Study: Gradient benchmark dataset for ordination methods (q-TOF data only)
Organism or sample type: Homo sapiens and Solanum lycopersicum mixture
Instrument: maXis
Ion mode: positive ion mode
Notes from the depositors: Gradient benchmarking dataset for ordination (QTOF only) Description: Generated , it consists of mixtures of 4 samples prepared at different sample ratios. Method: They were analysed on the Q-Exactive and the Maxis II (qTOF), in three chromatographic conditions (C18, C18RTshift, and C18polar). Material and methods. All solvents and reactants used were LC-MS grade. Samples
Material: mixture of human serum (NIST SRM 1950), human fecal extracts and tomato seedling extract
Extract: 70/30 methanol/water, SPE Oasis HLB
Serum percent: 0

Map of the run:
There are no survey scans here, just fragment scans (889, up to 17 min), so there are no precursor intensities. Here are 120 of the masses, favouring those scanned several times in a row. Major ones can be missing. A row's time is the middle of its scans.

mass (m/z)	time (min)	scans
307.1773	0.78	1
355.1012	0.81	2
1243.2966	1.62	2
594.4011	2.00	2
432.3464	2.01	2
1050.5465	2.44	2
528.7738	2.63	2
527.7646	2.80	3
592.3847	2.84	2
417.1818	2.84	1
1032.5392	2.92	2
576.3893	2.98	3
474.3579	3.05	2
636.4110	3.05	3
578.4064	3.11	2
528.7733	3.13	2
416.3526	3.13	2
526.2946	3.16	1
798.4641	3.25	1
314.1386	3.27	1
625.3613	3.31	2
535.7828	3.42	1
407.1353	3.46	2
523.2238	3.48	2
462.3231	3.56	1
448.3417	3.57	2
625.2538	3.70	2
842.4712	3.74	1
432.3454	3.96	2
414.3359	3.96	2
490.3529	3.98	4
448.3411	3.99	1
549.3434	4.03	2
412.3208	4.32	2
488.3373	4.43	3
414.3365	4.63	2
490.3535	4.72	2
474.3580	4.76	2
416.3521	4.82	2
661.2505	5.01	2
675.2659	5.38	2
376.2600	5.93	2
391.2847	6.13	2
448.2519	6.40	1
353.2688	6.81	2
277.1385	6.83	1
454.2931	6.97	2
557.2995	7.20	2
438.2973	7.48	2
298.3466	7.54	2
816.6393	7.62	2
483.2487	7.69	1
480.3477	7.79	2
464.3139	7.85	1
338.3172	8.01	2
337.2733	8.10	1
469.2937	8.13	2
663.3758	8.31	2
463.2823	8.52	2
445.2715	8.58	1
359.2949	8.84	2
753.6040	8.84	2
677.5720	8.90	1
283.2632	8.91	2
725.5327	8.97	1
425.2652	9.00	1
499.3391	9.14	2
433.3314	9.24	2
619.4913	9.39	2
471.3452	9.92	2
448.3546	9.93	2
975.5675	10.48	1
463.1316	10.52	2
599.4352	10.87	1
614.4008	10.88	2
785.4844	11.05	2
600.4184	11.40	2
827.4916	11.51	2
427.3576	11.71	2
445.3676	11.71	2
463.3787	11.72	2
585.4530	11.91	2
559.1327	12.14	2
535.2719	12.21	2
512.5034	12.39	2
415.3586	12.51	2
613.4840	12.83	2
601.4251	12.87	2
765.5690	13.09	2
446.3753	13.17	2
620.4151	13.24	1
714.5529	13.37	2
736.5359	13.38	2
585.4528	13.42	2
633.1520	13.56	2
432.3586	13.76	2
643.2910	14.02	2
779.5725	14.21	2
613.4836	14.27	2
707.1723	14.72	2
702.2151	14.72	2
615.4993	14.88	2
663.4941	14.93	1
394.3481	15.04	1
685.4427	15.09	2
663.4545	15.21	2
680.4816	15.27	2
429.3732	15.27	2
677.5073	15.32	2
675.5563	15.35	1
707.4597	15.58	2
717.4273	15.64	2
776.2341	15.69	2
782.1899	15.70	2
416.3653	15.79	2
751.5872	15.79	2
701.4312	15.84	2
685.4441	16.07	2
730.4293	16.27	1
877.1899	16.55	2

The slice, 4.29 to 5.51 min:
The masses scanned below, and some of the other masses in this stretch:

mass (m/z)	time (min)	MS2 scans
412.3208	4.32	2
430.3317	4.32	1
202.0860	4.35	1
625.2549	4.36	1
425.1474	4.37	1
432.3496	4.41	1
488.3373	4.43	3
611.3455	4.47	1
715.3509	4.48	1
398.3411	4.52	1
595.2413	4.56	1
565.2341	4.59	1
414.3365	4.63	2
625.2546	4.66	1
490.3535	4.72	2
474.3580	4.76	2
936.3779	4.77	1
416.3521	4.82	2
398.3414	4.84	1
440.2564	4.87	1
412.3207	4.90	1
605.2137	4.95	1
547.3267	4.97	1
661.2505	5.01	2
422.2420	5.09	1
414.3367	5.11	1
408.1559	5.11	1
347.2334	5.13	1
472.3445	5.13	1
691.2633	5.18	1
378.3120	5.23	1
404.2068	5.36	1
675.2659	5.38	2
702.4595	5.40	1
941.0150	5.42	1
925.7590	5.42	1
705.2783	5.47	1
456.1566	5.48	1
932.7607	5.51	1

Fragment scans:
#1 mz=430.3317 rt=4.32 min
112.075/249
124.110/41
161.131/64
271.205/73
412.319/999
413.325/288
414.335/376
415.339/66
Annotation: C27H44NO3+; most likely C27H43NO3 as [M+H]+. No structure assigned. Estimated probability 0.86.
Peaks:
- m/z 112.075 C6H10NO+
- m/z 161.131 C12H17+
- m/z 271.205 C19H27O+
- m/z 412.319 C27H42NO2+

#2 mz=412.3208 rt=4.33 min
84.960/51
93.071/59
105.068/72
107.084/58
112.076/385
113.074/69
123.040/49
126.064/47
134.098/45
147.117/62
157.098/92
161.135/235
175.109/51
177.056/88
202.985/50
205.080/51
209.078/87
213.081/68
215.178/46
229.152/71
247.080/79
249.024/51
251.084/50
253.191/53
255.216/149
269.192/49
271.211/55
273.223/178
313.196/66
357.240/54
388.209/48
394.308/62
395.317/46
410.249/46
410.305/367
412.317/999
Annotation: Elutes with scan 1, and together they fit one molecule, C27H43NO3, as [M+H]+ there and [M+H-H2O]+ here. Going by this scan only: Precursor loses H2O to 394.308. By mass alone: 147.117 C11H15+, 112.076 C6H10NO+.

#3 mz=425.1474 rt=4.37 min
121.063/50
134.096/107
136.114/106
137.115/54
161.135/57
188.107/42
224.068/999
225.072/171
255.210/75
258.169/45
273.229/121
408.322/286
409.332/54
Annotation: C12H11NO2, seen as [2M+Na]+; assigned to CNC(=O)Oc1cccc2ccccc12. Estimated probability 0.93. Class: Naphthalenes. This ion alone may not settle the call.
Peaks:
- m/z 134.096 C9H12N+
- m/z 188.107 C12H14NO+
- m/z 224.068 C12H11NNaO2+

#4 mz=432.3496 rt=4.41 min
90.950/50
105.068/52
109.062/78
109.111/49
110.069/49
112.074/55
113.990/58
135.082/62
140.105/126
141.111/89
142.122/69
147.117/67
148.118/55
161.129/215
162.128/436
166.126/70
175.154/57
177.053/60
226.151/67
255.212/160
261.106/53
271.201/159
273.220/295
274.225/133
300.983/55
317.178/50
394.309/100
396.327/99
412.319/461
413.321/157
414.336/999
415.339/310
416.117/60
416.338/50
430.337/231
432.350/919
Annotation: Precursor loses H2O to 414.336. By mass alone: 162.128 C11H16N+, 142.122 C8H16NO+.

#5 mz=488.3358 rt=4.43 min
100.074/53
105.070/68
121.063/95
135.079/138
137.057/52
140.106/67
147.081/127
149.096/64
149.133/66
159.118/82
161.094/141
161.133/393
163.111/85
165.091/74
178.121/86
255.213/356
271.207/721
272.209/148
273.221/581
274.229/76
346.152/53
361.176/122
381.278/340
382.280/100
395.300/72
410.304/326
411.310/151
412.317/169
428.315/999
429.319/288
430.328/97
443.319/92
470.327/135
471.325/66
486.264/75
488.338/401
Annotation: C29H46NO5+; most likely C29H45NO5 as [M+H]+. No structure assigned. Estimated probability 0.88. Class: Steroids and steroid derivatives. A better scan would help confirm this.
Peaks:
- m/z 105.070 C8H9+
- m/z 135.079 C9H11O+
- m/z 140.106 C8H14NO+
- m/z 147.081 C10H11O+
- m/z 149.096 C10H13O+
- m/z 149.133 C11H17+
- m/z 163.111 C11H15O+
- m/z 165.091 C10H13O2+
- m/z 178.121 C11H16NO+
- m/z 273.221 C19H29O+
- m/z 381.278 C26H37O2+
- m/z 410.304 C27H40NO2+
- m/z 428.315 C27H42NO3+
- m/z 430.328 C27H44NO3+
- m/z 470.327 C29H44NO4+
- m/z 488.338 precursor

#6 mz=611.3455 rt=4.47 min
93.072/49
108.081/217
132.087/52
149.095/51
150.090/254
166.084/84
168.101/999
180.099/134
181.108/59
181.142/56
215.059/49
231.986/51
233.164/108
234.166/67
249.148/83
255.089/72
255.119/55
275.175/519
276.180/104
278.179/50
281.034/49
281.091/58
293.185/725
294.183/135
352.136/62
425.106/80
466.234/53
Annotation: C33H47N4O7+; most likely C33H46N4O7 as [M+H]+. No structure assigned. Estimated probability 0.82. Class: Tetrapyrroles and derivatives.
Peaks:
- m/z 108.081 C7H10N+
- m/z 149.095 C10H13O+
- m/z 150.090 C9H12NO+
- m/z 168.101 C9H14NO2+
- m/z 181.108 C8H13N4O+
- m/z 233.164 C14H21N2O+
- m/z 249.148 C15H21O3+
- m/z 255.119 C8H19N2O7+
- m/z 275.175 C16H23N2O2+
- m/z 281.091 C16H13N2O3+
- m/z 293.185 C16H25N2O3+

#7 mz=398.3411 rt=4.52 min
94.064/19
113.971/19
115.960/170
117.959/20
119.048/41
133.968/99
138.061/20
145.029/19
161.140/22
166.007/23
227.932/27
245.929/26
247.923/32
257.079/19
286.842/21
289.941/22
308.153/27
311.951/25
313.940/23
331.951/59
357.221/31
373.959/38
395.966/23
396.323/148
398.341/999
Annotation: Composition C27H44NO+; not identified further. A better scan would help confirm this.

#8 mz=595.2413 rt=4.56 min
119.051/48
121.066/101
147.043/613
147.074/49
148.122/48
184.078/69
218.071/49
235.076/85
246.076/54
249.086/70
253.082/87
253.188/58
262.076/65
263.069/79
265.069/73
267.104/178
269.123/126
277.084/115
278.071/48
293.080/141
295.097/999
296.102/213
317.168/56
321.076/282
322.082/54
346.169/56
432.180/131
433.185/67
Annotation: [M+H]+ of C35H34N2O7; a weak lead is COc1cc(C2Oc3ccc(C=CC(=O)NCCc4ccc(O)cc4)cc3C2C(=O)NCCc2ccc(O)cc2)ccc1O or something close to it. Estimated probability 0.52. Class: 2-arylbenzofuran flavonoids.
Possible structures for C35H34N2O7 [M+H]+ (probability):
- COc1cc(C2Oc3ccc(C=CC(=O)NCCc4ccc(O)cc4)cc3C2C(=O)NCCc2ccc(O)cc2)ccc1O, p=17%
- COc1cc(C=CC(=O)NCCc2ccc(O)cc2)cc2c1OC(c1ccc(O)cc1)C2C(=O)NCCc1ccc(O)cc1 (in silico), p=7%
- not listed, p=76%
Peaks:
- m/z 147.043 C9H7O2+
- m/z 246.076 C13H12NO4+
- m/z 249.086 C12H13N2O4+
- m/z 253.082 C11H13N2O5+
- m/z 263.069 C17H11O3+
- m/z 265.069 C13H13O6+
- m/z 267.104 C20H13N+•
- m/z 293.080 C18H13O4+
- m/z 295.097 C18H15O4+
- m/z 321.076 C19H13O5+
- m/z 432.180 C26H26NO5+

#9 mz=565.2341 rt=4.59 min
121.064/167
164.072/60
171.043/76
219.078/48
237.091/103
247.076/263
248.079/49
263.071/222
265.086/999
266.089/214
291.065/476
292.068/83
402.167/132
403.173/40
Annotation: [M+H]+ of C34H32N2O6; a weak lead is O=C(C=Cc1ccc2c(c1)C(C(=O)NCCc1ccc(O)cc1)C(c1ccc(O)cc1)O2)NCCc1ccc(O)cc1 or something close to it. Estimated probability 0.53. Class: 2-arylbenzofuran flavonoids.
Possible structures for C34H32N2O6 [M+H]+ (probability):
- O=C(C=Cc1ccc2c(c1)C(C(=O)NCCc1ccc(O)cc1)C(c1ccc(O)cc1)O2)NCCc1ccc(O)cc1, p=49%
- not listed, p=51%
Peaks:
- m/z 121.064 C8H9O+
- m/z 171.043 C11H7O2+
- m/z 237.091 C16H13O2+
- m/z 263.071 C17H11O3+
- m/z 265.086 C17H13O3+
- m/z 291.065 C18H11O4+
- m/z 402.167 C25H24NO4+

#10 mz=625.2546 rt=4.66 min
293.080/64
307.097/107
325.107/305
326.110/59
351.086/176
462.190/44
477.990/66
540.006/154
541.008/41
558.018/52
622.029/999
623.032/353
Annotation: Composition C36H37N2O8+; not identified further. Much of the strong signal is not assigned to this ion.

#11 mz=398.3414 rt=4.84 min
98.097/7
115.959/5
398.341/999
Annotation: Best ion formula, uncertain: C27H44NO+. This ion alone may not settle the call. Estimated probability 0.59.
Peaks:
- m/z 98.097 C6H12N+
- m/z 398.341 precursor

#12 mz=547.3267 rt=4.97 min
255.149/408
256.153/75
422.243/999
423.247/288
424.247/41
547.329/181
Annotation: C32H43N4O4+; most likely C32H42N4O4 as [M+H]+. No structure assigned. Estimated probability 0.80. Class: Tetrapyrroles and derivatives.
Peaks:
- m/z 255.149 C16H19N2O+
- m/z 422.243 C25H32N3O3+
- m/z 547.329 precursor

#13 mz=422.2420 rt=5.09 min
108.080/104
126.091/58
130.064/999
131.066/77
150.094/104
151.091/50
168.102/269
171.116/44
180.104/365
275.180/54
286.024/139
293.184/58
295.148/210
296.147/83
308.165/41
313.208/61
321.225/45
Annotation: C25H32N3O3+; most likely C25H31N3O3 as [M+H]+. No structure assigned. Estimated probability 0.86.
Peaks:
- m/z 108.080 C7H10N+
- m/z 126.091 C7H12NO+
- m/z 130.064 C9H8N+
- m/z 168.102 C9H14NO2+
- m/z 171.116 C13H15+
- m/z 295.148 C23H19+
- m/z 308.165 C20H22NO2+

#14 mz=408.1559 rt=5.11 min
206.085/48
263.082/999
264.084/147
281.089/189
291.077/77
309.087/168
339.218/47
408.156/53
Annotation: C22H22N3O5+; most likely C22H21N3O5 as [M+H]+. No structure assigned. A better scan would help confirm this. Estimated probability 0.80.
Possible structures for C22H21N3O5 [M+H]+ (probability):
- CC(C)C(NC(=O)c1cc2c([nH]c3ccccc32)c(-c2ccc(CO)o2)n1)C(=O)O (in silico), p=15%
- not listed, p=85%
Peaks:
- m/z 263.082 C16H11N2O2+
- m/z 291.077 C17H11N2O3+
- m/z 309.087 C17H13N2O4+
- m/z 408.156 precursor

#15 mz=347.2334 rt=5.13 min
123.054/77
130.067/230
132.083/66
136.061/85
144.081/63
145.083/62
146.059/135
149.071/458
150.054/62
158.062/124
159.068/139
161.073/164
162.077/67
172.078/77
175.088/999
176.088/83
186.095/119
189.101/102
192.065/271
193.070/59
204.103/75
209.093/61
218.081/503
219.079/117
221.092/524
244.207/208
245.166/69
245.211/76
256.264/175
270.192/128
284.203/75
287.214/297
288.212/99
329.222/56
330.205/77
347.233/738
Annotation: Composition C20H31N2O3+; not identified further. A better scan would help confirm this.

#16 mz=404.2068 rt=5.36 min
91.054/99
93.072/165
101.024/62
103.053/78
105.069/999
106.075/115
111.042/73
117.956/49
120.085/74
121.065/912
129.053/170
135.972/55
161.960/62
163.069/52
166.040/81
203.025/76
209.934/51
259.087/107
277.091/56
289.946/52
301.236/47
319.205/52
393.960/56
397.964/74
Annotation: Best ion formula, uncertain: C22H30NO6+. This ion alone may not settle the call. Estimated probability 0.82.
Peaks:
- m/z 91.054 C7H7+
- m/z 105.069 C8H9+
- m/z 121.065 C8H9O+

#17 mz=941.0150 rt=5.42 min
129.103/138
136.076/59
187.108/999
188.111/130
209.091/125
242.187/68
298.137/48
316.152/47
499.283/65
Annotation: By mass alone: 136.076 C8H10NO+, 129.103 C6H13N2O+.

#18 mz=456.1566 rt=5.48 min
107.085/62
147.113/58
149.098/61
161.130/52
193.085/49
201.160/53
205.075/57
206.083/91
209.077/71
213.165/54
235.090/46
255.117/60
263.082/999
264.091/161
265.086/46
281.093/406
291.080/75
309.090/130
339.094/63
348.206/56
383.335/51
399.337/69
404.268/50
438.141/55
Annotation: Composition C26H22N3O5+; not identified further. A better scan would help confirm this.

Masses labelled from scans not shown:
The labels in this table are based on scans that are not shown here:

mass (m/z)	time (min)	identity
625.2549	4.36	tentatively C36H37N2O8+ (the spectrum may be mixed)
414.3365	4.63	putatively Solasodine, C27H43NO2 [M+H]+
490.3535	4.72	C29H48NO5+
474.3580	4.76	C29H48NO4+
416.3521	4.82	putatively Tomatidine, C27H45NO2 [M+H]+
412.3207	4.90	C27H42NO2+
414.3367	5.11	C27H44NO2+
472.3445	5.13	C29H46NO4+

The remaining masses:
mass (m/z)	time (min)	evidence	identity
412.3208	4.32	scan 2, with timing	probably [M+H-H2O]+ of the molecule that gives 430.3317 (C27H43NO3)
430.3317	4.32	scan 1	probably C27H43NO3 [M+H]+
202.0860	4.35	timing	probably [M+H]+ of the molecule that gives 425.1474 (likely CNC(=O)Oc1cccc2ccccc12)
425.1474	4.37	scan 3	likely CNC(=O)Oc1cccc2ccccc12, C12H11NO2 [2M+Na]+
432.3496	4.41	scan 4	unlabelled
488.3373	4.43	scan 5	probably C29H45NO5 [M+H]+
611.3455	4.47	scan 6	probably C33H46N4O7 [M+H]+
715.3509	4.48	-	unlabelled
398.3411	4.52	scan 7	probably C27H44NO+
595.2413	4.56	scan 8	tentatively COc1cc(C2Oc3ccc(C=CC(=O)NCCc4ccc(O)cc4)cc3C2C(=O)NCCc2ccc(O)cc2)ccc1O or an isomer, C35H34N2O7 [M+H]+
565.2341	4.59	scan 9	tentatively O=C(C=Cc1ccc2c(c1)C(C(=O)NCCc1ccc(O)cc1)C(c1ccc(O)cc1)O2)NCCc1ccc(O)cc1 or an isomer, C34H32N2O6 [M+H]+
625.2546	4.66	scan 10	probably C36H37N2O8+ (the spectrum may be mixed)
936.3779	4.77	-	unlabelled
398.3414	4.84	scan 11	tentatively C27H44NO+
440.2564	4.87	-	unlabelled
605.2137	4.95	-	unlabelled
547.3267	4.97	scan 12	probably C32H42N4O4 [M+H]+
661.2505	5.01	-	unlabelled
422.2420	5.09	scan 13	probably C25H31N3O3 [M+H]+
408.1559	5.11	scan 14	probably C22H21N3O5 [M+H]+
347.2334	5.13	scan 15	probably C20H31N2O3+
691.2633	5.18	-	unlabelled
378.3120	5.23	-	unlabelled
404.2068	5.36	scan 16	tentatively C22H30NO6+
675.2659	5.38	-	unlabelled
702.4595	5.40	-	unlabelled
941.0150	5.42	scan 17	unlabelled
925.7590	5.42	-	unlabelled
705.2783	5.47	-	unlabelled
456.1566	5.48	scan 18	probably C26H22N3O5+
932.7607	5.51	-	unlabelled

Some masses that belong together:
- At 4.32 min, 2 masses probably come from one molecule, C27H43NO3: 430.3317 [M+H]+ and 412.3208 [M+H-H2O]+.
- At 4.37 min, 2 masses probably come from one molecule, likely CNC(=O)Oc1cccc2ccccc12 (C12H11NO2): 425.1474 [2M+Na]+ and 202.0860 [M+H]+.